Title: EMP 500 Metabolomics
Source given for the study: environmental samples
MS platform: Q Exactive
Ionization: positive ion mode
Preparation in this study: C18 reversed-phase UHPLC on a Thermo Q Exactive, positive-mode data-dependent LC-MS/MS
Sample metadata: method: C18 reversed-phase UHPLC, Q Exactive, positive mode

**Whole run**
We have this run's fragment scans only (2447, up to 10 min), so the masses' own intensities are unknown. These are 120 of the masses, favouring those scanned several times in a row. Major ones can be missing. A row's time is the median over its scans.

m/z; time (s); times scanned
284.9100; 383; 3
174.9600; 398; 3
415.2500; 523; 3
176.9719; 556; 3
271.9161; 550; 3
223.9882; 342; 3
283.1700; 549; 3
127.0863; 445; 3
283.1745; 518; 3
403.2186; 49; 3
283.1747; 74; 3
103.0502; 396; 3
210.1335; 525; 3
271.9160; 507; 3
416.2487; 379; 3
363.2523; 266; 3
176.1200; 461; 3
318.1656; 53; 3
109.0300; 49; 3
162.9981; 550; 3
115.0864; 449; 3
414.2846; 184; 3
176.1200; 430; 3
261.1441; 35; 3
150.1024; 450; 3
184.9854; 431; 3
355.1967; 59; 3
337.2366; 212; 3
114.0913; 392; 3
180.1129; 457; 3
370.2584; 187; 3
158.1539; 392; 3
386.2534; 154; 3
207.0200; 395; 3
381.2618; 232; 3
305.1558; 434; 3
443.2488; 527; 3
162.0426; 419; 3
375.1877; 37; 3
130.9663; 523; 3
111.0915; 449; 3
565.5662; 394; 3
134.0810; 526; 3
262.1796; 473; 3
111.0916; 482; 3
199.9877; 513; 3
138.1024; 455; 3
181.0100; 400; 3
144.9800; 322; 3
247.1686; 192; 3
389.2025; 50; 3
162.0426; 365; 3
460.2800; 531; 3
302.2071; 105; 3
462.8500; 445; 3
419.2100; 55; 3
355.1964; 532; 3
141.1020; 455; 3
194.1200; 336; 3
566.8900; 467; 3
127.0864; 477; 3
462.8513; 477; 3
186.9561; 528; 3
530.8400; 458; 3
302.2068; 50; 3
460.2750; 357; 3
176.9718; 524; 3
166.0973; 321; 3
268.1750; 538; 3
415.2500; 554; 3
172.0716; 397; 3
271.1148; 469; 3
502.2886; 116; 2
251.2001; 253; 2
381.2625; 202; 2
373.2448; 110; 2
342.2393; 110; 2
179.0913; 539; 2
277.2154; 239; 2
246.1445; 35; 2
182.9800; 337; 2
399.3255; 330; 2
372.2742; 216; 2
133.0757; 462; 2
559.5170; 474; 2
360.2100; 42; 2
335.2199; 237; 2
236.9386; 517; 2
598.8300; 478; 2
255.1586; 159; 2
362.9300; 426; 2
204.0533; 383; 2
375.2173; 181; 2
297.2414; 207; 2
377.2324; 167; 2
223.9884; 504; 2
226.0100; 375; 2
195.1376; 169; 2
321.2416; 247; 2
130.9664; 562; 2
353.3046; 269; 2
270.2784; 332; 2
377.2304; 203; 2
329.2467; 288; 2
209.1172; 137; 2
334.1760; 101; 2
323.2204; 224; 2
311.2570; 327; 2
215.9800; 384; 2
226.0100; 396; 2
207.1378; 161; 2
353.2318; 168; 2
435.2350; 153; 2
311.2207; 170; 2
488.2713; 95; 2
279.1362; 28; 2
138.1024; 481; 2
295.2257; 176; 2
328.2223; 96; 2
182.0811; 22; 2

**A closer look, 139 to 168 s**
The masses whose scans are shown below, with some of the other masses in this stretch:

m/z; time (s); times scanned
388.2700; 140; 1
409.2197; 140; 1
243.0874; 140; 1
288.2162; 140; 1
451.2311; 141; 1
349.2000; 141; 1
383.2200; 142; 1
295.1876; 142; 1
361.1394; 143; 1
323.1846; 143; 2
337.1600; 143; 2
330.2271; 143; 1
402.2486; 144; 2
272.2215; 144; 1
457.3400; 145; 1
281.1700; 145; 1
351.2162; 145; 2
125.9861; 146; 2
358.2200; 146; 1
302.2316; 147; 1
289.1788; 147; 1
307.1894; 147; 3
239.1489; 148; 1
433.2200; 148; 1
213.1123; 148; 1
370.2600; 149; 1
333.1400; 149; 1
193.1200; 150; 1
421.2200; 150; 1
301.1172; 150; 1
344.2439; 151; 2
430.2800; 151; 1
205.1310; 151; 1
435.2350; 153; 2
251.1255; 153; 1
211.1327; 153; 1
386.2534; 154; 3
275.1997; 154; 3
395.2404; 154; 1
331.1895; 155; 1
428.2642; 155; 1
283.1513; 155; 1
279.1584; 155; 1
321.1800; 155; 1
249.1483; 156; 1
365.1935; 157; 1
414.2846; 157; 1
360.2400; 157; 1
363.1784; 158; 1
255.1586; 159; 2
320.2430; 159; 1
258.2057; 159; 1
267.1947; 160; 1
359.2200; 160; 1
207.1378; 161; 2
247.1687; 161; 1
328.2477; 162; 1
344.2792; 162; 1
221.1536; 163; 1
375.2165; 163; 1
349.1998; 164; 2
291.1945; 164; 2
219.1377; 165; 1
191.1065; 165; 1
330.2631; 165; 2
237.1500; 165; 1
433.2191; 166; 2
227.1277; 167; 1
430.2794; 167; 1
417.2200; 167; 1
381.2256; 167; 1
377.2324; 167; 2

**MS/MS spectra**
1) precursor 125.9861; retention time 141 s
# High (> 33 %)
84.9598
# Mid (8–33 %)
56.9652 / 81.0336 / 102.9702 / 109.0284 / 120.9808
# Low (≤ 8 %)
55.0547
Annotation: Probably not a sample metabolite as such: calcium adduct ion, CaC3H4NO2+.

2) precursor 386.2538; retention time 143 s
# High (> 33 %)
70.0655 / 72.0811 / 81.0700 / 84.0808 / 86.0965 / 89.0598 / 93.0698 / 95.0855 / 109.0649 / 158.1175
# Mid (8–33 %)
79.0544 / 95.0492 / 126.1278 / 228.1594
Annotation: Tentative composition C20H36NO6+.
Peak assignments: 70.0655 C4H8N+ | 72.0811 C4H10N+ | 79.0544 C6H7+ | 81.0700 C6H9+ | 84.0808 C5H10N+ | 86.0965 C5H12N+ | 89.0598 C4H9O2+ | 93.0698 C7H9+ | 95.0492 C6H7O+ | 95.0855 C7H11+ | 109.0649 C7H9O+ | 126.1278 C8H16N+ | 158.1175 C8H16NO2+ | 228.1594 C12H22NO3+

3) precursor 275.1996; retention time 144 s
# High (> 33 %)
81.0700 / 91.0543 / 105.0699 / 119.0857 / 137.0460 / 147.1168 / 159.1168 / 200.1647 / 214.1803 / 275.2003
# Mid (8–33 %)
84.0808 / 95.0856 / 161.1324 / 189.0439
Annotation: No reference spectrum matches. No confident formula. Fragments with one fitting formula: 161.1324 C12H17+, 159.1168 C12H15+, 147.1168 C11H15+, 119.0857 C9H11+, 105.0699 C8H9+, 95.0856 C7H11+, 91.0543 C7H7+, 84.0808 C5H10N+, 81.0700 C6H9+. Commonly read as 91.0543 (benzyl or tropylium), 84.0808 (lysine or pipecolate immonium), though other structures fit.

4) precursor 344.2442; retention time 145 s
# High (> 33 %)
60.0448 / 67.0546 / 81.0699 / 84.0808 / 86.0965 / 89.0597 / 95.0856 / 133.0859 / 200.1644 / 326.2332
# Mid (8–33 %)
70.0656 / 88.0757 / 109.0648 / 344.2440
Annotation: Tentative composition C18H34NO5+. This scan alone may not settle the call.
Peak assignments: 60.0448 C2H6NO+ | 67.0546 C5H7+ | 70.0656 C4H8N+ | 81.0699 C6H9+ | 84.0808 C5H10N+ | 86.0965 C5H12N+ | 88.0757 C4H10NO+ | 95.0856 C7H11+ | 109.0648 C7H9O+ | 200.1644 C11H22NO2+ | 326.2332 C18H32NO4+ (H2O lost) | 344.2440 C18H34NO5+ precursor

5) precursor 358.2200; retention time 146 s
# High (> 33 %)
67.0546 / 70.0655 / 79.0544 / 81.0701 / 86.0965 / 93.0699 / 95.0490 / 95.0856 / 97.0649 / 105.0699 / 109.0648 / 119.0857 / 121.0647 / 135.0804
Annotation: Tentative composition C18H32NO6+. The call may need more than this one scan.
Peak assignments: 67.0546 C5H7+ | 79.0544 C6H7+ | 81.0701 C6H9+ | 93.0699 C7H9+ | 95.0490 C6H7O+ | 95.0856 C7H11+ | 97.0649 C6H9O+ | 105.0699 C8H9+ | 109.0648 C7H9O+ | 119.0857 C9H11+ | 121.0647 C8H9O+ | 135.0804 C9H11O+

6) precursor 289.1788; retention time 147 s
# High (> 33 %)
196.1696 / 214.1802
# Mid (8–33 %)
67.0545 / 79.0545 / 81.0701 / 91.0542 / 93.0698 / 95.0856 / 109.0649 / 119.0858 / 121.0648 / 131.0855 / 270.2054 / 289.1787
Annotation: Tentative composition C18H25O3+.
Peak assignments: 67.0545 C5H7+ | 79.0545 C6H7+ | 81.0701 C6H9+ | 91.0542 C7H7+ | 93.0698 C7H9+ | 95.0856 C7H11+ | 109.0649 C7H9O+ | 119.0858 C9H11+ | 121.0648 C8H9O+ | 131.0855 C10H11+ | 289.1787 C18H25O3+ precursor

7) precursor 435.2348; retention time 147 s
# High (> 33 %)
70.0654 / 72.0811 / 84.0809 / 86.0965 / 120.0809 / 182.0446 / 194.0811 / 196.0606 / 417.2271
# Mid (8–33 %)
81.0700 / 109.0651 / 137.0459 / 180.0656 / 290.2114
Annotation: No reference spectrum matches. No confident formula. Fragments with one fitting formula: 120.0809 C8H10N+, 109.0651 C7H9O+, 86.0965 C5H12N+, 84.0809 C5H10N+, 81.0700 C6H9+, 72.0811 C4H10N+, 70.0654 C4H8N+. Commonly read as 120.0809 (phenylalanine immonium), 86.0965 (leucine or isoleucine immonium), 84.0809 (lysine or pipecolate immonium), though other structures fit.

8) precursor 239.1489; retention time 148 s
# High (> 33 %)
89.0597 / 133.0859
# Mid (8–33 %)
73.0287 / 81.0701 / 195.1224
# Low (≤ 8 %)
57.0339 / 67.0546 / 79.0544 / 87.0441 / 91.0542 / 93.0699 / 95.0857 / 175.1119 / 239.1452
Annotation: Likely pentaethylene glycol, OCCOCCOCCOCCOCCO (C10H22O6, [M+H]+).
Peak assignments: 57.0339 C3H5O+ | 67.0546 C5H7+ | 73.0287 C3H5O2+ | 79.0544 C6H7+ | 81.0701 C6H9+ | 87.0441 C4H7O2+ | 89.0597 C4H9O2+ from *CCOCCO | 91.0542 C7H7+ | 93.0699 C7H9+ | 95.0857 C7H11+ | 133.0859 C6H13O3+ from *CCOCCOCCO | 195.1224 C8H19O5+ (C2H4O lost)
Candidates for C10H22O6 [M+H]+, with the chance of each: pentaethylene glycol, OCCOCCOCCOCCOCCO, p=79% | other, p=21%

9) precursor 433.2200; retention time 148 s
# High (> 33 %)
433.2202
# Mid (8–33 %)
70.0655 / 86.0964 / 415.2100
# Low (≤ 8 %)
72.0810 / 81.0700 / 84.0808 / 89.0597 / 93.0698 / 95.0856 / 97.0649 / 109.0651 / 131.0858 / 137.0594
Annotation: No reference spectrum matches. No confident formula. Mass differences fit H2O to 415.2100. Fragments with one fitting formula: 131.0858 C10H11+, 109.0651 C7H9O+, 97.0649 C6H9O+, 95.0856 C7H11+, 93.0698 C7H9+, 89.0597 C4H9O2+, 86.0964 C5H12N+, 84.0808 C5H10N+, 81.0700 C6H9+, 72.0810 C4H10N+, 70.0655 C4H8N+. Commonly read as 89.0597 (polyethylene glycol unit), 86.0964 (leucine or isoleucine immonium), 84.0808 (lysine or pipecolate immonium), though other structures fit.

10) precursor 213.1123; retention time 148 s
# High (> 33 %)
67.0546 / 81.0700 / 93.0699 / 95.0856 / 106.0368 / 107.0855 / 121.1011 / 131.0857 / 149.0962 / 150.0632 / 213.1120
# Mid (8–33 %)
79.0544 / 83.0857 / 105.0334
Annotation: C11H17O4+; most likely C11H16O4 as [M+H]+. No structure assigned.
Peak assignments: 67.0546 C5H7+ | 79.0544 C6H7+ | 81.0700 C6H9+ | 83.0857 C6H11+ | 93.0699 C7H9+ | 95.0856 C7H11+ | 105.0334 C7H5O+ | 107.0855 C8H11+ | 131.0857 C10H11+ | 149.0962 C10H13O+ (CH2O2 + H2O lost) | 213.1120 C11H17O4+ precursor

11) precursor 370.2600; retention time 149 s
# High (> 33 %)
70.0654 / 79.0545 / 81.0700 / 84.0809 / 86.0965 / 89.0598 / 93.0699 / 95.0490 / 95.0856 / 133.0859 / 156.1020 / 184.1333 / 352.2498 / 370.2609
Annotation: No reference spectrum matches. Formula candidates: C20H36NO5+, score 0.77. Top candidate: [M+H]+ of C20H35NO5. Under C20H36NO5+: fragments: 352.2498 C20H34NO4+, 184.1333 C10H18NO2+, 156.1020 C8H14NO2+, 95.0856 C7H11+, 95.0490 C6H7O+, 93.0699 C7H9+, 86.0965 C5H12N+, 84.0809 C5H10N+, 81.0700 C6H9+, 79.0545 C6H7+, 70.0654 C4H8N+. Mass differences fit H2O to 352.2498.

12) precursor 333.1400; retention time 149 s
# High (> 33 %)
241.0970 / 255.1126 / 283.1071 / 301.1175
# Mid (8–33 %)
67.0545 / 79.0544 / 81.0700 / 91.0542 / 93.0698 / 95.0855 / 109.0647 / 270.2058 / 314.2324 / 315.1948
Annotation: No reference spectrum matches. No confident formula. Fragments with one fitting formula: 95.0855 C7H11+, 93.0698 C7H9+, 91.0542 C7H7+, 81.0700 C6H9+, 79.0544 C6H7+, 67.0545 C5H7+.

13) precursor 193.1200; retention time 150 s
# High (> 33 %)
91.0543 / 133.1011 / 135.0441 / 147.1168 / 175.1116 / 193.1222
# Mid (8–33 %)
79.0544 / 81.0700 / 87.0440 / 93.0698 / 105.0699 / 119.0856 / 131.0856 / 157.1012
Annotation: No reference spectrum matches. No confident formula. Fragments with one fitting formula: 119.0856 C9H11+, 87.0440 C4H7O2+, 81.0700 C6H9+.

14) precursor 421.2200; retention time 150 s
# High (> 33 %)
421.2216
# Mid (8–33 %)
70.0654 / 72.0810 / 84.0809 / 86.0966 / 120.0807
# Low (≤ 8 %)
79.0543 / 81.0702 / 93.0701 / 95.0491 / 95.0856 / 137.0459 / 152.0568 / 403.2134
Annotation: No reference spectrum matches. No confident formula. Fragments with one fitting formula: 120.0807 C8H10N+, 95.0856 C7H11+, 93.0701 C7H9+, 86.0966 C5H12N+, 84.0809 C5H10N+, 81.0702 C6H9+, 79.0543 C6H7+, 72.0810 C4H10N+, 70.0654 C4H8N+. Commonly read as 120.0807 (phenylalanine immonium), 86.0966 (leucine or isoleucine immonium), 84.0809 (lysine or pipecolate immonium), though other structures fit.

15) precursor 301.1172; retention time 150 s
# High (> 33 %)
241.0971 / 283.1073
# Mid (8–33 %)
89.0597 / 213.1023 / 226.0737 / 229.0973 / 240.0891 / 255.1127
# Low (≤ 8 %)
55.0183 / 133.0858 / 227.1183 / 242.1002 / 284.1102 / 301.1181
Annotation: The ion is C16H17N2O4+.
Peak assignments: 55.0183 C3H3O+ | 213.1023 C13H13N2O+ (C3H4O3 lost) | 226.0737 C13H10N2O2+• | 227.1183 C14H15N2O+ (C2H2O3 lost) | 229.0973 C13H13N2O2+ (C3H4O2 lost) | 240.0891 C14H12N2O2+• | 241.0971 C14H13N2O2+ (C2H4O2 lost) | 255.1127 C15H15N2O2+ (CH2O2 lost) | 283.1073 C16H15N2O3+ (H2O lost) | 301.1181 C16H17N2O4+ precursor

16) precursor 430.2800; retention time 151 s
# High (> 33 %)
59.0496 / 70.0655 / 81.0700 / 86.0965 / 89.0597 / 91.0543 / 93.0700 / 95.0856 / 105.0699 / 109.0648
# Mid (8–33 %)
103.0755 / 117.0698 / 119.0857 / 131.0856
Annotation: Tentative composition C22H40NO7+.
Peak assignments: 59.0496 C3H7O+ | 81.0700 C6H9+ | 89.0597 C4H9O2+ | 91.0543 C7H7+ | 93.0700 C7H9+ | 95.0856 C7H11+ | 103.0755 C5H11O2+ | 105.0699 C8H9+ | 109.0648 C7H9O+ | 117.0698 C9H9+ | 119.0857 C9H11+ | 131.0856 C10H11+

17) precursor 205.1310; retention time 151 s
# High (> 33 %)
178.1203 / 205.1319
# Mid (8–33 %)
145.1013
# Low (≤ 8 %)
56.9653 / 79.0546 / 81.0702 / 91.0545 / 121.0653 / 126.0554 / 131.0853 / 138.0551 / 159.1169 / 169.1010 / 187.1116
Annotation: Tentative composition C10H18N2NaO+. This scan alone may not settle the call.
Peak assignments: 79.0546 C6H7+ | 81.0702 C6H9+ | 91.0545 C7H7+ | 121.0653 C8H9O+ | 131.0853 C10H11+ | 178.1203 C9H17NNaO+ (HCN lost) | 205.1319 C10H18N2NaO+ precursor

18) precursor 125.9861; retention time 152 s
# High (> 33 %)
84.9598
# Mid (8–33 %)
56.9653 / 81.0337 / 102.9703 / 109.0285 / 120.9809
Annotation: Probably not a sample metabolite as such: calcium adduct ion, CaC3H4NO2+.

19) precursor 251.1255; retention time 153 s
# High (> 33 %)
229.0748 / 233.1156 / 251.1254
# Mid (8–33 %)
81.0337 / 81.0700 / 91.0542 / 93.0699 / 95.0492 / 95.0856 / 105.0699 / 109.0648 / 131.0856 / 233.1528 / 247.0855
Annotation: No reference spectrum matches. No confident formula. Mass differences fit H2O to 233.1156. Fragments with one fitting formula: 95.0856 C7H11+, 93.0699 C7H9+, 81.0700 C6H9+, 81.0337 C5H5O+.

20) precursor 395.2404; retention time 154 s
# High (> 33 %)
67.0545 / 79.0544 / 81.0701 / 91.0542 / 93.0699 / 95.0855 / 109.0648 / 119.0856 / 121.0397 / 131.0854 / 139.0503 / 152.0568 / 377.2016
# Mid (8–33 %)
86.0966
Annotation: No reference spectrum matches. No confident formula. Fragments with one fitting formula: 131.0854 C10H11+, 119.0856 C9H11+, 95.0855 C7H11+, 93.0699 C7H9+, 91.0542 C7H7+, 86.0966 C5H12N+, 81.0701 C6H9+, 79.0544 C6H7+, 67.0545 C5H7+. Commonly read as 91.0542 (benzyl or tropylium), 86.0966 (leucine or isoleucine immonium), though other structures fit.

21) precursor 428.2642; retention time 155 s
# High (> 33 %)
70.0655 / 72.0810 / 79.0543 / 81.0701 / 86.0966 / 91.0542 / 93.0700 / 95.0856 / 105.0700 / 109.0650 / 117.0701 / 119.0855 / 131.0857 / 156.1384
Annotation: The ion is C22H38NO7+.
Peak assignments: 79.0543 C6H7+ | 81.0701 C6H9+ | 91.0542 C7H7+ | 93.0700 C7H9+ | 95.0856 C7H11+ | 105.0700 C8H9+ | 109.0650 C7H9O+ | 117.0701 C9H9+ | 119.0855 C9H11+ | 131.0857 C10H11+ | 156.1384 C9H18NO+

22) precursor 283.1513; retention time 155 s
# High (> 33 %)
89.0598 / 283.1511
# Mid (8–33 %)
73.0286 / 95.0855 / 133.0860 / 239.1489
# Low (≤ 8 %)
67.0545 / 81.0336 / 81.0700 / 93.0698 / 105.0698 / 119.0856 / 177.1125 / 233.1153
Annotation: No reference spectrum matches. No confident formula. Fragments with one fitting formula: 119.0856 C9H11+, 105.0698 C8H9+, 95.0855 C7H11+, 93.0698 C7H9+, 89.0598 C4H9O2+, 81.0700 C6H9+, 73.0286 C3H5O2+, 67.0545 C5H7+. Commonly read as 89.0598 (polyethylene glycol unit), though other structures fit.

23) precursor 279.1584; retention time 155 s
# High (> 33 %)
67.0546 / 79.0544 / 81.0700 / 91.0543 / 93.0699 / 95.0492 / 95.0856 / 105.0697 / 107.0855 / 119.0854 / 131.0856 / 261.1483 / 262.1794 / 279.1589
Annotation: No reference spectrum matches. No confident formula. Mass differences fit H2O to 261.1483. Fragments with one fitting formula: 131.0856 C10H11+, 119.0854 C9H11+, 107.0855 C8H11+, 105.0697 C8H9+, 95.0856 C7H11+, 93.0699 C7H9+, 91.0543 C7H7+, 81.0700 C6H9+, 79.0544 C6H7+, 67.0546 C5H7+. Commonly read as 91.0543 (benzyl or tropylium), though other structures fit.

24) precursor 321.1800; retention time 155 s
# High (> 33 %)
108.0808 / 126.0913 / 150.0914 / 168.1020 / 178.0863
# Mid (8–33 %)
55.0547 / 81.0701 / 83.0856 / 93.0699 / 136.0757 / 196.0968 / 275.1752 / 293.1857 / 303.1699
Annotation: C17H25N2O4+; most likely C17H24N2O4 as [M+H]+. No structure assigned.
Peak assignments: 55.0547 C4H7+ | 81.0701 C6H9+ | 83.0856 C6H11+ | 93.0699 C7H9+ | 108.0808 C7H10N+ | 126.0913 C7H12NO+ | 136.0757 C8H10NO+ | 150.0914 C9H12NO+ | 168.1020 C9H14NO2+ | 178.0863 C10H12NO2+ | 196.0968 C10H14NO3+ | 275.1752 C16H23N2O2+ (CH2O2 lost) | 293.1857 C16H25N2O3+ (CO lost) | 303.1699 C17H23N2O3+ (H2O lost)

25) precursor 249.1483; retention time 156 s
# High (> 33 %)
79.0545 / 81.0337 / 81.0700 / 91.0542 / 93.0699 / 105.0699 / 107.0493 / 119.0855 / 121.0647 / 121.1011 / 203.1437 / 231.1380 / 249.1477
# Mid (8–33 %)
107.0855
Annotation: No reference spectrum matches. No confident formula. Mass differences fit H2O to 231.1380, CH2O2 to 203.1437. Fragments with one fitting formula: 119.0855 C9H11+, 107.0855 C8H11+, 105.0699 C8H9+, 93.0699 C7H9+, 91.0542 C7H7+, 81.0700 C6H9+, 81.0337 C5H5O+, 79.0545 C6H7+. Commonly read as 91.0542 (benzyl or tropylium), though other structures fit.

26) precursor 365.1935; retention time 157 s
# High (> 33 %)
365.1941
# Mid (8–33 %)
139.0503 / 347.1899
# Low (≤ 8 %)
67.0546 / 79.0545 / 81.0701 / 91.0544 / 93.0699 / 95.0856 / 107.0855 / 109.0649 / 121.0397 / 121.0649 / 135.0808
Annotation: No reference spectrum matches. No confident formula. Fragments with one fitting formula: 135.0808 C9H11O+, 107.0855 C8H11+, 95.0856 C7H11+, 93.0699 C7H9+, 91.0544 C7H7+, 81.0701 C6H9+, 79.0545 C6H7+, 67.0546 C5H7+. Commonly read as 91.0544 (benzyl or tropylium), though other structures fit.

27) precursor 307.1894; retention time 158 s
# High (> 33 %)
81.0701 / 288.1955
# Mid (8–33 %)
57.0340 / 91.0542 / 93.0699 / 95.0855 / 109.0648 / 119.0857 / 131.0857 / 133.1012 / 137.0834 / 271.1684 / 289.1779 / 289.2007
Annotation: C18H27O4+; most likely C18H26O4 as [M+H]+. No structure assigned.
Peak assignments: 57.0340 C3H5O+ | 81.0701 C6H9+ | 91.0542 C7H7+ | 93.0699 C7H9+ | 95.0855 C7H11+ | 109.0648 C7H9O+ | 119.0857 C9H11+ | 131.0857 C10H11+ | 133.1012 C10H13+ | 271.1684 C18H23O2+ (2 H2O lost) | 289.1779 C18H25O3+ (H2O lost)

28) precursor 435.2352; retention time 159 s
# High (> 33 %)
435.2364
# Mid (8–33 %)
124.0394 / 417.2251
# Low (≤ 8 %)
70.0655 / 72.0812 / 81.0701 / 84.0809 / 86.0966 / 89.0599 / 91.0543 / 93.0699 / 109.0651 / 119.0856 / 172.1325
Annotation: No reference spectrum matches. No confident formula. Mass differences fit H2O to 417.2251. Fragments with one fitting formula: 119.0856 C9H11+, 109.0651 C7H9O+, 93.0699 C7H9+, 91.0543 C7H7+, 89.0599 C4H9O2+, 86.0966 C5H12N+, 84.0809 C5H10N+, 81.0701 C6H9+, 72.0812 C4H10N+, 70.0655 C4H8N+. Commonly read as 91.0543 (benzyl or tropylium), 89.0599 (polyethylene glycol unit), 86.0966 (leucine or isoleucine immonium), though other structures fit.

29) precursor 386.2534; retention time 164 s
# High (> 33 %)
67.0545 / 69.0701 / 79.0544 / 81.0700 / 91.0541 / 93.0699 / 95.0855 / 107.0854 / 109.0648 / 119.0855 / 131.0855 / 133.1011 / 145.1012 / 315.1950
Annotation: The ion is C20H36NO6+.
Peak assignments: 67.0545 C5H7+ | 69.0701 C5H9+ | 79.0544 C6H7+ | 81.0700 C6H9+ | 91.0541 C7H7+ | 93.0699 C7H9+ | 95.0855 C7H11+ | 107.0854 C8H11+ | 109.0648 C7H9O+ | 119.0855 C9H11+ | 131.0855 C10H11+ | 133.1011 C10H13+ | 145.1012 C11H13+ | 315.1950 C20H27O3+

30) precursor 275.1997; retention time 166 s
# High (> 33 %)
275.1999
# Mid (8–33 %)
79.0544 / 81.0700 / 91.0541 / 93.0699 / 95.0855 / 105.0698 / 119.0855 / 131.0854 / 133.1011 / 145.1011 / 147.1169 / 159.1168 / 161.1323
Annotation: The ion is C18H27O2+.
Peak assignments: 79.0544 C6H7+ | 81.0700 C6H9+ | 91.0541 C7H7+ | 93.0699 C7H9+ | 95.0855 C7H11+ | 105.0698 C8H9+ | 119.0855 C9H11+ | 131.0854 C10H11+ | 133.1011 C10H13+ | 145.1011 C11H13+ | 147.1169 C11H15+ | 159.1168 C12H15+ | 161.1323 C12H17+ | 275.1999 C18H27O2+ precursor

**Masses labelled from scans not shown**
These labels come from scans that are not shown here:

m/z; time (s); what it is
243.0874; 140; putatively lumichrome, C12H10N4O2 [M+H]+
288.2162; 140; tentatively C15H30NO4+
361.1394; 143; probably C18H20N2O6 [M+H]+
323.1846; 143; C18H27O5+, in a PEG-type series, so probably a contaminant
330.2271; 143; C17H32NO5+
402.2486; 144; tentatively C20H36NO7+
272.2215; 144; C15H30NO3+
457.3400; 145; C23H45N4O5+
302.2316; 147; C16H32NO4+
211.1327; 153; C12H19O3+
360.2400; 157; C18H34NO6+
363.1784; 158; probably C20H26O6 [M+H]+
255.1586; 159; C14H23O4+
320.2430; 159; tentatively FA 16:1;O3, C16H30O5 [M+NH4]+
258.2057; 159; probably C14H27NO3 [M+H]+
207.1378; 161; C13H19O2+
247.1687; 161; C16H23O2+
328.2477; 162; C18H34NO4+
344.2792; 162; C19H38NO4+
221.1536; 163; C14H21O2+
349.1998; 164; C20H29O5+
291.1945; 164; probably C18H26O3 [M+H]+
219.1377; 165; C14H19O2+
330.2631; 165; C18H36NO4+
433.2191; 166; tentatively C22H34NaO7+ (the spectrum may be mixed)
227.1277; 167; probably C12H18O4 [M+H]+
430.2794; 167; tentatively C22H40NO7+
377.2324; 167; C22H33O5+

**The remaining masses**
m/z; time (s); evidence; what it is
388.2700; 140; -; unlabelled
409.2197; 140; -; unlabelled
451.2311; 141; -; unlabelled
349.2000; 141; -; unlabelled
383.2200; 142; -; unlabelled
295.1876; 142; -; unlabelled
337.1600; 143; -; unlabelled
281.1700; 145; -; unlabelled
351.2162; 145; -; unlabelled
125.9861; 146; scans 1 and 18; probably a calcium adduct ion
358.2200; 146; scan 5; tentatively C18H32NO6+
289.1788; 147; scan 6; tentatively C18H25O3+
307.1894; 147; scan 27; probably C18H26O4 [M+H]+
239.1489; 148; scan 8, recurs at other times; likely pentaethylene glycol, C10H22O6 [M+H]+, usually a lab contaminant (perhaps background, or a peak's tail)
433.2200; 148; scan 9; unlabelled
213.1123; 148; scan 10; probably C11H16O4 [M+H]+
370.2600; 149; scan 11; unlabelled
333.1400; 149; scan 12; unlabelled
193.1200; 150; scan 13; unlabelled
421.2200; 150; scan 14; unlabelled
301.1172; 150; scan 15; C16H17N2O4+
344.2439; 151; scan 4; tentatively C18H34NO5+
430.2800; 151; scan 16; tentatively C22H40NO7+
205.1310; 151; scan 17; tentatively C10H18N2NaO+
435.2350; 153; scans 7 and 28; unlabelled
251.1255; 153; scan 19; unlabelled
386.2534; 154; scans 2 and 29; tentatively C20H36NO6+
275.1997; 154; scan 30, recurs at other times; C18H27O2+ (perhaps background, or a peak's tail)
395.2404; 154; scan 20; unlabelled
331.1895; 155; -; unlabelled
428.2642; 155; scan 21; C22H38NO7+
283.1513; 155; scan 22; unlabelled
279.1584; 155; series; likely an ethoxylated polymer, in a series 44.026 Da apart in neutral mass
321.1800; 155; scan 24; probably C17H24N2O4 [M+H]+
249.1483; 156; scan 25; unlabelled
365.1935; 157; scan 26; unlabelled
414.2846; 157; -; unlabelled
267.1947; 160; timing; probably [M+H-2H2O]+ of the molecule that gives 320.2430 (tentatively FA 16:1;O3)
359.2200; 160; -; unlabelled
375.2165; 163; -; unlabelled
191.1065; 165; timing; probably [M+H-2H2O]+ of the molecule that gives 227.1277 (C12H18O4)
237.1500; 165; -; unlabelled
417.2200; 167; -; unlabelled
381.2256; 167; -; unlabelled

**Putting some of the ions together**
- At 159 s, 2 masses probably come from one molecule, tentatively FA 16:1;O3 (C16H30O5): 320.2430 [M+NH4]+ and 267.1947 [M+H-2H2O]+.
- At 167 s, 2 masses probably come from one molecule, C12H18O4: 227.1277 [M+H]+ and 191.1065 [M+H-2H2O]+.